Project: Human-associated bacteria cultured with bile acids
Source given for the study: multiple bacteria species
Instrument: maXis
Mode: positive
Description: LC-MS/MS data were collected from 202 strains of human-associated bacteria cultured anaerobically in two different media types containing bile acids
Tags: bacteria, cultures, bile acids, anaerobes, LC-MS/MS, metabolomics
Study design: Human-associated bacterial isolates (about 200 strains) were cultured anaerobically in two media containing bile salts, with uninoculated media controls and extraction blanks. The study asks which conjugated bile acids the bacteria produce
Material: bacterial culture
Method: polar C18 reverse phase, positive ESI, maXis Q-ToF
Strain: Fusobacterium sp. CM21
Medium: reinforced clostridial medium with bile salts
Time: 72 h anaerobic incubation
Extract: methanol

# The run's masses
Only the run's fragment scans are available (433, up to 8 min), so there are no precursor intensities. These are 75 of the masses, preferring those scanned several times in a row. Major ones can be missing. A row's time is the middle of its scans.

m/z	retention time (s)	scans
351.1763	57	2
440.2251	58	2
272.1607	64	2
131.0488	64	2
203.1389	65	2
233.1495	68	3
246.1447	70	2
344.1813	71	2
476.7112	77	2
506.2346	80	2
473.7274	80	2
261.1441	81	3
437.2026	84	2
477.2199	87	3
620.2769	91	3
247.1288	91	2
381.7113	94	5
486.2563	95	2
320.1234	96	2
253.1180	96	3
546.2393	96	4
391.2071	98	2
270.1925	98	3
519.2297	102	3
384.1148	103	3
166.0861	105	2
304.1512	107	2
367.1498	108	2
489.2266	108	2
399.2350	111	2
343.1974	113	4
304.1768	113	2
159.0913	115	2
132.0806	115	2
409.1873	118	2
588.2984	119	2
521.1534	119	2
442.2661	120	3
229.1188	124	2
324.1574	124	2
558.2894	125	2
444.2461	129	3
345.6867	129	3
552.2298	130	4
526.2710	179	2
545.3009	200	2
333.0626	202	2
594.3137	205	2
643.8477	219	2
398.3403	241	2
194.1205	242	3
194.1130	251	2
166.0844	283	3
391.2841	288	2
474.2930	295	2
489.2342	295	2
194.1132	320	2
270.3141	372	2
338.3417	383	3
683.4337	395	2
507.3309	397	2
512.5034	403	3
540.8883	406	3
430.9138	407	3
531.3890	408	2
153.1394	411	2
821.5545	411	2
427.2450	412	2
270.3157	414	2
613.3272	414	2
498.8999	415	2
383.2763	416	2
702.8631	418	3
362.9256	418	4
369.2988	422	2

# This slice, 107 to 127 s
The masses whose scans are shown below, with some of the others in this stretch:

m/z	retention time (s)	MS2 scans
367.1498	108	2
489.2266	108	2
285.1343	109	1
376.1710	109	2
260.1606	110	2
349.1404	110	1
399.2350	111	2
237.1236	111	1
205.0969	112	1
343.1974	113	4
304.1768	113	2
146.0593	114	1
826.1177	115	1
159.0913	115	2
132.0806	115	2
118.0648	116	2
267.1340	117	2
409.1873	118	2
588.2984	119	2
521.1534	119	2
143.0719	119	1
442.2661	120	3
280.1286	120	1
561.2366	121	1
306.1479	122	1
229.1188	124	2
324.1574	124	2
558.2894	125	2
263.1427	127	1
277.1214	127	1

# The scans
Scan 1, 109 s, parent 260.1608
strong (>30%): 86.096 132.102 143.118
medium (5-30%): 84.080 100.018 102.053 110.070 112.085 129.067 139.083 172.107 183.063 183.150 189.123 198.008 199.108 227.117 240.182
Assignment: C11H22N3O4+; most likely C11H21N3O4 as [M+H]+. No structure assigned. Class: Carboxylic acids and derivatives.
Peak formulas, by exact mass:
- 84.080 C5H10N+
- 86.096 C5H12N+
- 129.067 C5H9N2O2+
- 132.102 C6H14NO2+
- 143.118 C7H15N2O+
- 183.150 C10H19N2O+ (CH3NO3 lost)
- 189.123 C8H17N2O3+ (C3H5NO lost)
- 199.108 C9H15N2O3+ (C2H7NO lost)
Ranked candidates for C11H21N3O4 [M+H]+:
- Ala-Gly-Ile, CCC(C)C(NC(=O)CNC(=O)C(C)N)C(=O)O 15%
- Gly-Ala-Ile, CCC(C)C(NC(=O)C(C)NC(=O)CN)C(=O)O 12%
- Ala-Gly-Leu, CC(C)CC(NC(=O)CNC(=O)C(C)N)C(=O)O 4%
- other 69%

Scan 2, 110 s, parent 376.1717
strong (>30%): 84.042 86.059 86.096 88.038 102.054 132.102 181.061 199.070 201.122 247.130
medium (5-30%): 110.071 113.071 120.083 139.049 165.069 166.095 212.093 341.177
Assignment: Best ion formula, uncertain: C15H26N3O8+.
Peak formulas, by exact mass:
- 86.096 C5H12N+
- 102.054 C4H8NO2+
- 110.071 C5H8N3+
- 113.071 C5H9N2O+
- 132.102 C6H14NO2+
- 165.069 C13H9+
- 181.061 C8H9N2O3+
- 199.070 C8H11N2O4+
- 201.122 C9H17N2O3+
- 212.093 C13H12N2O+•
- 247.130 C13H17N3O2+•
Ranked candidates for C15H25N3O8 [M+H]+:
- Glu-Asp-Leu, CC(C)CC(NC(=O)C(CC(=O)O)NC(=O)C(N)CCC(=O)O)C(=O)O 15%
- Glu-Asp-Ile, CCC(C)C(NC(=O)C(CC(=O)O)NC(=O)C(N)CCC(=O)O)C(=O)O 9%
- Asp-Glu-Leu, CC(C)CC(NC(=O)C(CCC(=O)O)NC(=O)C(N)CC(=O)O)C(=O)O 7%
- Asp-Glu-Ile, CCC(C)C(NC(=O)C(CCC(=O)O)NC(=O)C(N)CC(=O)O)C(=O)O 6%
- other 63%

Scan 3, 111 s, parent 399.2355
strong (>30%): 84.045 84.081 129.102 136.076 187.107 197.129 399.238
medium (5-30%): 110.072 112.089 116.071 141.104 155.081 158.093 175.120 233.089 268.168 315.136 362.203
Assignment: [M+H]+ of C17H30N6O5; a weak lead is Pyroglutamylisoleucylarginine, CCC(C)C(NC(=O)C1CCC(=O)N1)C(=O)NC(CCCN=C(N)N)C(=O)O or something close to it. This scan alone may not settle the call.
Peak formulas, by exact mass:
- 84.045 C4H6NO+
- 84.081 C5H10N+
- 116.071 C5H10NO2+
- 129.102 C6H13N2O+
- 136.076 C8H10NO+
- 155.081 C7H11N2O2+
- 158.093 C6H12N3O2+
- 175.120 C6H15N4O2+
- 187.107 C8H15N2O3+
- 197.129 C10H17N2O2+
- 233.089 C7H13N4O5+
- 399.238 C17H31N6O5+ precursor
Ranked candidates for C17H30N6O5 [M+H]+:
- Pyroglutamylisoleucylarginine, CCC(C)C(NC(=O)C1CCC(=O)N1)C(=O)NC(CCCN=C(N)N)C(=O)O 11%
- CC(C)CC(NC(=O)C1CCC(=O)N1)C(=O)NC(CCCN=C(N)N)C(=O)O 6%
- other 83%

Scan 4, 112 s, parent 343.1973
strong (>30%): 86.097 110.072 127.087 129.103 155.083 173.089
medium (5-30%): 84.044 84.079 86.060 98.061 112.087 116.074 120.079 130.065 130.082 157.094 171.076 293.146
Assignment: Best ion formula, uncertain: C15H27N4O5+.
Peak formulas, by exact mass:
- 84.044 C4H6NO+
- 86.060 C4H8NO+
- 86.097 C5H12N+
- 98.061 C5H8NO+
- 110.072 C5H8N3+
- 112.087 C5H10N3+
- 127.087 C6H11N2O+
- 129.103 C6H13N2O+
- 130.065 C9H8N+
- 171.076 C7H11N2O3+

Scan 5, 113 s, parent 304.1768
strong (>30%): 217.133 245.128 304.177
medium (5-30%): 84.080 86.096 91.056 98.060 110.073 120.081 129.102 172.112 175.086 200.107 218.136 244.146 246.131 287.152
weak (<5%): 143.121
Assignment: Likely N=C(N)NCCCC1NC(=O)C(Cc2ccccc2)NC1=O or a close isomer (C15H21N5O2, [M+H]+). Class: Carboxylic acids and derivatives.
Peak formulas, by exact mass:
- 84.080 C5H10N+
- 86.096 C5H12N+
- 98.060 C5H8NO+
- 120.081 C8H10N+
- 129.102 C6H13N2O+
- 172.112 C12H14N+
- 175.086 C10H11N2O+
- 200.107 C13H14NO+
- 217.133 C13H17N2O+ (C2H5N3O lost)
- 245.128 C14H17N2O2+ (CH5N3 lost)
- 287.152 C15H19N4O2+ (NH3 lost)
- 304.177 C15H22N5O2+ precursor

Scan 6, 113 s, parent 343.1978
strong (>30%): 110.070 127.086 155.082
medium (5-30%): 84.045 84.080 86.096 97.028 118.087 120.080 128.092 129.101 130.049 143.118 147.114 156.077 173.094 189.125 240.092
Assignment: Best ion formula, uncertain: C15H27N4O5+. This scan alone may not settle the call.
Peak formulas, by exact mass:
- 84.045 C4H6NO+
- 84.080 C5H10N+
- 86.096 C5H12N+
- 97.028 C5H5O2+
- 110.070 C5H8N3+
- 118.087 C5H12NO2+
- 120.080 C8H10N+
- 127.086 C6H11N2O+
- 129.101 C6H13N2O+
- 143.118 C7H15N2O+
- 155.082 C7H11N2O2+
- 156.077 C6H10N3O2+
- 173.094 C10H11N3+•

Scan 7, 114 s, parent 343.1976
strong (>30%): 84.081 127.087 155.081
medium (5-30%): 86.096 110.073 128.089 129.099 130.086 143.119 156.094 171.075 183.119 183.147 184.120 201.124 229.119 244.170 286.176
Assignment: Best ion formula, uncertain: C15H27N4O5+.
Peak formulas, by exact mass:
- 84.081 C5H10N+
- 86.096 C5H12N+
- 127.087 C6H11N2O+
- 130.086 C6H12NO2+
- 155.081 C7H11N2O2+
- 201.124 C9H17N2O3+
- 229.119 C10H17N2O4+
- 286.176 C13H24N3O4+ (C2H3NO lost)
Ranked candidates for C15H26N4O5 [M+H]+:
- CC(C)CC(NC(=O)CNC(=O)C1CCCN1C(=O)CN)C(=O)O 10%
- CCC(C)C(NC(=O)C1CCCN1C(=O)CN)C(=O)NCC(=O)O (in silico) 4%
- CCC(C)C(NC(=O)CNC(=O)C1CCCN1C(=O)CN)C(=O)O (in silico) 3%
- other 83%

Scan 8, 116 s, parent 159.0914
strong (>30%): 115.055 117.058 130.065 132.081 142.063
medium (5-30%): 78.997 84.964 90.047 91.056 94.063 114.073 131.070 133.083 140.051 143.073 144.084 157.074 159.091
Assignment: C10H11N2+; most likely C10H10N2 as [M+H]+. No structure assigned. Class: Indoles and derivatives. This scan alone may not settle the call.
Peak formulas, by exact mass:
- 115.055 C9H7+ (CH4N2 lost)
- 117.058 C8H7N+•
- 130.065 C9H8N+ (CH3N lost)
- 132.081 C9H10N+ (HCN lost)
- 143.073 C10H9N+•
- 159.091 C10H11N2+ precursor
Ranked candidates for C10H10N2 [M+H]+:
- 1,2,3,4-tetrahydropyrrolo[2,3-b]indole, c1ccc2c3c([nH]c2c1)NCC3 35%
- 3-(aziridin-2-yl)-1H-indole, c1ccc2c(C3CN3)c[nH]c2c1 13%
- 2-(1H-indol-3-yl)ethanimine, N=CCc1c[nH]c2ccccc12 7%
- other 45%

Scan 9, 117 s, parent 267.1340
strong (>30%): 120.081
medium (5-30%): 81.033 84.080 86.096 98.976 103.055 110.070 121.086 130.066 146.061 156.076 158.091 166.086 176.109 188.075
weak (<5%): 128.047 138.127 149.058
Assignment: Best ion formula, uncertain: C13H19N2O4+. Class: Carboxylic acids and derivatives.
Peak formulas, by exact mass:
- 81.033 C5H5O+
- 84.080 C5H10N+
- 86.096 C5H12N+
- 103.055 C8H7+
- 120.081 C8H10N+
- 130.066 C9H8N+
- 138.127 C9H16N+
- 146.061 C9H8NO+
- 166.086 C9H12NO2+

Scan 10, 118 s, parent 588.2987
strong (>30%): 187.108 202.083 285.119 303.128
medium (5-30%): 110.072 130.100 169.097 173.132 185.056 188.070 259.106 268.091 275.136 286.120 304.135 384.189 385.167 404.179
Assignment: C24H42N7O10+; most likely C24H41N7O10 as [M+H]+. No structure assigned. Class: Carboxylic acids and derivatives.
Peak formulas, by exact mass:
- 169.097 C8H13N2O2+
- 173.132 C13H17+
- 185.056 C7H9N2O4+
- 187.108 C8H15N2O3+
- 188.070 C11H10NO2+
- 385.167 C11H25N6O9+

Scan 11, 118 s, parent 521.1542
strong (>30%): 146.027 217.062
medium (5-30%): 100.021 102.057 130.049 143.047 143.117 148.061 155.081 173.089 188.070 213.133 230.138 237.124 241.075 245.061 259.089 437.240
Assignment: Small ions: 130.049 C5H8NO3+.

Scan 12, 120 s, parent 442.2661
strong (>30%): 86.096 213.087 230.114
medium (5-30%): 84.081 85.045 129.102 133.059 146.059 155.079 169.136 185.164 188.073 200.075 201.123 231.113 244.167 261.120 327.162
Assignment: Best ion formula, uncertain: C20H36N5O6+.
Peak formulas, by exact mass:
- 84.081 C5H10N+
- 86.096 C5H12N+
- 129.102 C6H13N2O+
- 201.123 C9H17N2O3+
- 213.087 C9H13N2O4+
- 230.114 C9H16N3O4+
- 231.113 C13H15N2O2+
- 261.120 C9H17N4O5+

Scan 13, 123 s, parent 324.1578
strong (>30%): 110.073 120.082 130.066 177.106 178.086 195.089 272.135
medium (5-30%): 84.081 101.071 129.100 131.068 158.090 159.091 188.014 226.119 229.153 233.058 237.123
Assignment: Best ion formula, uncertain: C18H23NNaO3+. This scan alone may not settle the call. Much of the strong signal is not assigned to this ion.

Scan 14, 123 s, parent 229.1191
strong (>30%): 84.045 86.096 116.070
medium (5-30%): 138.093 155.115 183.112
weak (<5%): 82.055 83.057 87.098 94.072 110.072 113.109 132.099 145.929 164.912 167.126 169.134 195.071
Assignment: Composition C10H17N2O4+; not identified further. Class: Carboxylic acids and derivatives. This scan alone may not settle the call.
Peak formulas, by exact mass:
- 84.045 C4H6NO+
- 86.096 C5H12N+
- 183.112 C9H15N2O2+ (CH2O2 lost)

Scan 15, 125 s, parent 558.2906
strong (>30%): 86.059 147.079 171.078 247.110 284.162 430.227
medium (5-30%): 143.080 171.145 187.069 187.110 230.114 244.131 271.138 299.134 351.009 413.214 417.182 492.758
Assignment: C23H40N7O9+; most likely C23H39N7O9 as [M+H]+. No structure assigned. This scan alone may not settle the call.
Peak formulas, by exact mass:
- 86.059 C4H8NO+
- 147.079 C8H9N3+•
- 187.069 C5H9N5O3+•
- 187.110 C11H13N3+•
- 244.131 C11H14N7+
- 247.110 C16H13N3+•
- 271.138 C10H23O8+
- 413.214 C17H29N6O6+

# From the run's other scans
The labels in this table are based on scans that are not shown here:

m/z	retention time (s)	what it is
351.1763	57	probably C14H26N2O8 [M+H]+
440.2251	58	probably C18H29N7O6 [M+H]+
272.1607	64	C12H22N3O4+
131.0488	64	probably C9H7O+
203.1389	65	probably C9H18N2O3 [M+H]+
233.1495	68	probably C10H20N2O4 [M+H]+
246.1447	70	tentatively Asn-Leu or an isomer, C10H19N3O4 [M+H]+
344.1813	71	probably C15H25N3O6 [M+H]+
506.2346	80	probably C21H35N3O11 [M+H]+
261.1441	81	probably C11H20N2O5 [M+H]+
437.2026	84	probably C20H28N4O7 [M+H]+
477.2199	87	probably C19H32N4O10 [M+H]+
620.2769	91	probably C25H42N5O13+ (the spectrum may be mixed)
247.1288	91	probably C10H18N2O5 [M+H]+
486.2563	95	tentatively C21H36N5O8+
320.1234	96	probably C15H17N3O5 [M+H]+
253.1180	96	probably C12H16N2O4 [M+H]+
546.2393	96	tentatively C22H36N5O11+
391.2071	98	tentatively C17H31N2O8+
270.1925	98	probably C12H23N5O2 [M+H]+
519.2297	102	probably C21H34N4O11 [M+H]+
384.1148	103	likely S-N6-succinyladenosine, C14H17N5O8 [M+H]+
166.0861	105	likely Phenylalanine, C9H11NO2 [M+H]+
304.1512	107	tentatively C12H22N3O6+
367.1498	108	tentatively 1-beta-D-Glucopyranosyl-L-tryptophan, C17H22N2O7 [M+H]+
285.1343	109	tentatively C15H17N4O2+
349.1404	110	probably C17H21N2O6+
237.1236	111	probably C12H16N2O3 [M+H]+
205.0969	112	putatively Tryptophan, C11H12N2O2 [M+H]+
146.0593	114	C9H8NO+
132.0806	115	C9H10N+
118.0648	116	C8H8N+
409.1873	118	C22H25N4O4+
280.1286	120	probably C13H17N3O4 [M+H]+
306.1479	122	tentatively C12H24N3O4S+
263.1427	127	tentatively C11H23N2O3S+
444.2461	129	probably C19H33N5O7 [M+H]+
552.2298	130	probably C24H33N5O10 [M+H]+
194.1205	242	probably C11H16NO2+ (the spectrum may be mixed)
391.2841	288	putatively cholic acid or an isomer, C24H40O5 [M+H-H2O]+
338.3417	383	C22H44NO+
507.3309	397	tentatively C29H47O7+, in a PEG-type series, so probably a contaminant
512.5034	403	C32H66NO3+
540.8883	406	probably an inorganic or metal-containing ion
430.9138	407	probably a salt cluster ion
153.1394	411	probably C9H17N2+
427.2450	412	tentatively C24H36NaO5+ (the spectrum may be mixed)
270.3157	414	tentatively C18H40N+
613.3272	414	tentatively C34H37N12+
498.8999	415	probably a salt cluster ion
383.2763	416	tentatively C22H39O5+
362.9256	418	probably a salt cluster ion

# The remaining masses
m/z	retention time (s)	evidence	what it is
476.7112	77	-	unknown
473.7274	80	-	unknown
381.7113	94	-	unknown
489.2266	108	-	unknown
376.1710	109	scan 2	tentatively C15H26N3O8+
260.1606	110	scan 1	probably C11H21N3O4 [M+H]+
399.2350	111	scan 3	tentatively Pyroglutamylisoleucylarginine or an isomer, C17H30N6O5 [M+H]+
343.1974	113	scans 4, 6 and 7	tentatively C15H27N4O5+
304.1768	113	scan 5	likely N=C(N)NCCCC1NC(=O)C(Cc2ccccc2)NC1=O or an isomer, C15H21N5O2 [M+H]+
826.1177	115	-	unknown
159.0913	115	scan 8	probably C10H10N2 [M+H]+
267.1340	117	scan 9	tentatively C13H19N2O4+
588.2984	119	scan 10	probably C24H41N7O10 [M+H]+
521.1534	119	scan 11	unknown
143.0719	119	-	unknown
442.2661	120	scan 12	tentatively C20H36N5O6+
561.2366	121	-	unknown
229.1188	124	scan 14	probably C10H17N2O4+
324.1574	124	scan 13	tentatively C18H23NNaO3+ (the spectrum may be mixed)
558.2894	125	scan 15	probably C23H39N7O9 [M+H]+
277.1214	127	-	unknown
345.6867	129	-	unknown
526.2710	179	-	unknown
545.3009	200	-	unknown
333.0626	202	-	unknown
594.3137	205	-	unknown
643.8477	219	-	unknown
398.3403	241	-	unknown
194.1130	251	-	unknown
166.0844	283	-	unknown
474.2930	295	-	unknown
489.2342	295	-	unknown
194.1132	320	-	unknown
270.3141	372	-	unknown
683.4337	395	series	probably an ethoxylated polymer, in a series with steps of C2H4O
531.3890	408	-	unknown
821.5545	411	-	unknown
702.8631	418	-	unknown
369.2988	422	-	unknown